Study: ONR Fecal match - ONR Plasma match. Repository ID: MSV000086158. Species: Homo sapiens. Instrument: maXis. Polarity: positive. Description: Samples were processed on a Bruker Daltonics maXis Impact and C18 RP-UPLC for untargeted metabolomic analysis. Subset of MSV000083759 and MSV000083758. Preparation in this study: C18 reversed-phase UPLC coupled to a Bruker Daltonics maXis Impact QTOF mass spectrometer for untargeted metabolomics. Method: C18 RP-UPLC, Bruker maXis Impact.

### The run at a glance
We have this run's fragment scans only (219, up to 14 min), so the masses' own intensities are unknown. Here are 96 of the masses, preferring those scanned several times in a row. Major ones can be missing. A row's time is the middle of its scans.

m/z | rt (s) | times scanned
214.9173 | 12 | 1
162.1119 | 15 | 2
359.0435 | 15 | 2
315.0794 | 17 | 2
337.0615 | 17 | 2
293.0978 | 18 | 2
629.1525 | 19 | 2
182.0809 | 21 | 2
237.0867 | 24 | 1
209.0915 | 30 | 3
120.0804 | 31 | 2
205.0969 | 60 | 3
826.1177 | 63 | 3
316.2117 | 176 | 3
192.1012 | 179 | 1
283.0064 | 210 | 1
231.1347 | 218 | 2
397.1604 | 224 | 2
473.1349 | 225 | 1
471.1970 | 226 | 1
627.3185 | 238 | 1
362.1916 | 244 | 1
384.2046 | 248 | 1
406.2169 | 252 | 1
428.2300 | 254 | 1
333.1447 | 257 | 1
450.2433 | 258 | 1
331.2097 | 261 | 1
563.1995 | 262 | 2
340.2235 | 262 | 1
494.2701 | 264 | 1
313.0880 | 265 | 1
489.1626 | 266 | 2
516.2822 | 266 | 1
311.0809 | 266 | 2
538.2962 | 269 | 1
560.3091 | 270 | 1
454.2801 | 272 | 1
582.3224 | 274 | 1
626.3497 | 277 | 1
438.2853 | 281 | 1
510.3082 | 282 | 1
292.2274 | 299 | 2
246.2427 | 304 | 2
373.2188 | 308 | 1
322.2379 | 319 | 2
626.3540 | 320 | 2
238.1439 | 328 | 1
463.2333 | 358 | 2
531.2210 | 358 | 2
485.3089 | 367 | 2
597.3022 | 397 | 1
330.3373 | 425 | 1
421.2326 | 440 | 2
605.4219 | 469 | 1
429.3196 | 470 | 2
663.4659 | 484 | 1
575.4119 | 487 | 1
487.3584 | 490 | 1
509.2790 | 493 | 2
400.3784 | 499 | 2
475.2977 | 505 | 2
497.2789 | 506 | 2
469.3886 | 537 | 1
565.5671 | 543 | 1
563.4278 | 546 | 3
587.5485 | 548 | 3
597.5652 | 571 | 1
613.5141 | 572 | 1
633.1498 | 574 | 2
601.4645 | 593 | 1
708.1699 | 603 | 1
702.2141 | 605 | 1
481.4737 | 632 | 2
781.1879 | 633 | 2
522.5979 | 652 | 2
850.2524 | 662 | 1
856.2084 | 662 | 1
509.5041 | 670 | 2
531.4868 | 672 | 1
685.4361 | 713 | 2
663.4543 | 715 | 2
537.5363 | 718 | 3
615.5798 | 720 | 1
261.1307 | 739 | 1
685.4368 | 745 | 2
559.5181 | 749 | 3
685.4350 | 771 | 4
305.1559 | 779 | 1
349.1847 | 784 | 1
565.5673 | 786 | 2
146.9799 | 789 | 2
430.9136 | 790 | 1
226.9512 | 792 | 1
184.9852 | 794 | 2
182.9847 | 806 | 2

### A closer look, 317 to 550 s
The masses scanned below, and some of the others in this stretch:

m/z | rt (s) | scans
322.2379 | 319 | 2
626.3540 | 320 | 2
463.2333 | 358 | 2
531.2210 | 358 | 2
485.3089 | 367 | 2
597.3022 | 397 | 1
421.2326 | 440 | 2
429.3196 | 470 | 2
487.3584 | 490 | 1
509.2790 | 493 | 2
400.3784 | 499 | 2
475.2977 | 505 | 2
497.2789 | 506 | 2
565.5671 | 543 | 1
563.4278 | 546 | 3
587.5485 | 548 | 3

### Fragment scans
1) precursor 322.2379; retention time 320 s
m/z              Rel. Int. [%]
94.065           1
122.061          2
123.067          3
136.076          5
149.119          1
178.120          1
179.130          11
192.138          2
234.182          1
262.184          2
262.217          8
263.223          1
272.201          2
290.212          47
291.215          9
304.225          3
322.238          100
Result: Tentatively methyl 12-(5-hydroxy-6-methyl-2-pyridinyl)dodecanoate, COC(=O)CCCCCCCCCCCc1ccc(O)c(C)n1 or a related isomer (C19H31NO3, [M+H]+).
Chance of each structure for C19H31NO3 [M+H]+: methyl 12-(5-hydroxy-6-methyl-2-pyridinyl)dodecanoate, COC(=O)CCCCCCCCCCCc1ccc(O)c(C)n1 0.27; none of these 0.73
Peaks: m/z 136.076 C8H10NO+; m/z 179.130 C11H17NO+•; m/z 192.138 C12H18NO+; m/z 262.217 C17H28NO+ (C2H4O2 lost); m/z 290.212 C18H28NO2+ (CH4O lost); m/z 304.225 C19H30NO2+ (H2O lost); m/z 322.238 C19H32NO3+ (precursor)

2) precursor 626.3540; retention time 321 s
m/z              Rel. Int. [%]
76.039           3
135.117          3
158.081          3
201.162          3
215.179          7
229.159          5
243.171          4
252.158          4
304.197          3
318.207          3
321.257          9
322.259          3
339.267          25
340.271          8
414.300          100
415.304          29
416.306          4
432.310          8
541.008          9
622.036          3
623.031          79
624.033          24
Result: C32H52NO11+; most likely C32H51NO11 as [M+H]+. No structure assigned.

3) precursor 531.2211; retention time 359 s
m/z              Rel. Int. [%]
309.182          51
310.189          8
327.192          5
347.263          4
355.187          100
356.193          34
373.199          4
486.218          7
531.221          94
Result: C26H36NaO10+; most likely C26H36O10 as [M+Na]+. No structure assigned.
Peaks: m/z 309.182 C19H26NaO2+; m/z 327.192 C19H28NaO3+; m/z 355.187 C20H28NaO4+; m/z 531.221 C26H36NaO10+ (precursor)

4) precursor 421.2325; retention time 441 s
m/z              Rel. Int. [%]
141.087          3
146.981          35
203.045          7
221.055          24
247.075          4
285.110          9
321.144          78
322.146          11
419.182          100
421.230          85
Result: C18H39NaO7P+; most likely C18H39O7P as [M+Na]+. No structure assigned.
Chance of each structure for C18H39O7P [M+Na]+: Tri(butoxyethyl)phosphate, CCCCOCCOP(=O)(OCCOCCCC)OCCOCCCC 0.16; none of these 0.84
Peaks: m/z 146.981 C2H5NaO4P+; m/z 203.045 C6H13NaO4P+; m/z 221.055 C6H15NaO5P+; m/z 285.110 C10H22O7P+; m/z 321.144 C12H27NaO6P+; m/z 421.230 C18H39NaO7P+ (precursor)

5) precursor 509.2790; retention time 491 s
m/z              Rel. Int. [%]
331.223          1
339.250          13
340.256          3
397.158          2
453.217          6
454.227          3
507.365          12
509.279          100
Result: The ion is C29H43NaO4P+. Another ion of the same compound would help confirm this.

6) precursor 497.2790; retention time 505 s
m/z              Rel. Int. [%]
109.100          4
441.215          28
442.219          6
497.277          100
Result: C28H43NaO4P+; most likely C28H43O4P as [M+Na]+. No structure assigned. Likely class: Organic phosphoric acids and derivatives. Another ion of the same compound would help confirm this.
Peaks: m/z 441.215 C24H35NaO4P+ (C4H8 lost); m/z 497.277 C28H43NaO4P+ (precursor)

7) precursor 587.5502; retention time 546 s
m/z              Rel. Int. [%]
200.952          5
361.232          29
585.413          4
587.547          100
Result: The ion is C36H72N2NaO2+. Another ion of the same compound would help confirm this.

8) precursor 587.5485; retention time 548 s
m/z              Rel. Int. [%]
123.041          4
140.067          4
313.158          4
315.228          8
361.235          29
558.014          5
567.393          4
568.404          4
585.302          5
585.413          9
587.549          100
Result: The ion is C36H72N2NaO2+. Another ion of the same compound would help confirm this.

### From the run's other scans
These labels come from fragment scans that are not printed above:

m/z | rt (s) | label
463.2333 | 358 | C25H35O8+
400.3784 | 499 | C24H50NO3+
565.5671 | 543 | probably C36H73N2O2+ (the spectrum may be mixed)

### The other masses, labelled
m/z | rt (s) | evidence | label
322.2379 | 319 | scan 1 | tentatively methyl 12-(5-hydroxy-6-methyl-2-pyridinyl)dodecanoate or an isomer, C19H31NO3 [M+H]+
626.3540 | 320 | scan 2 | probably C32H51NO11 [M+H]+
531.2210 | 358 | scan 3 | probably C26H36O10 [M+Na]+
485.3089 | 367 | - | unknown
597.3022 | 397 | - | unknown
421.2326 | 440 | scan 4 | probably C18H39O7P [M+Na]+
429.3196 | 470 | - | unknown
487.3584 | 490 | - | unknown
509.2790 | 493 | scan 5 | probably C29H43NaO4P+
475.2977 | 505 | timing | probably [M+H]+ of the molecule that gives 497.2789 (C28H43O4P)
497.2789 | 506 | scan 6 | probably C28H43O4P [M+Na]+
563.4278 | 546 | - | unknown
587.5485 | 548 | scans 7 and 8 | probably C36H72N2NaO2+

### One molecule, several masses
- At 506 s, 2 masses probably come from one molecule, C28H43O4P: 497.2789 [M+Na]+ and 475.2977 [M+H]+.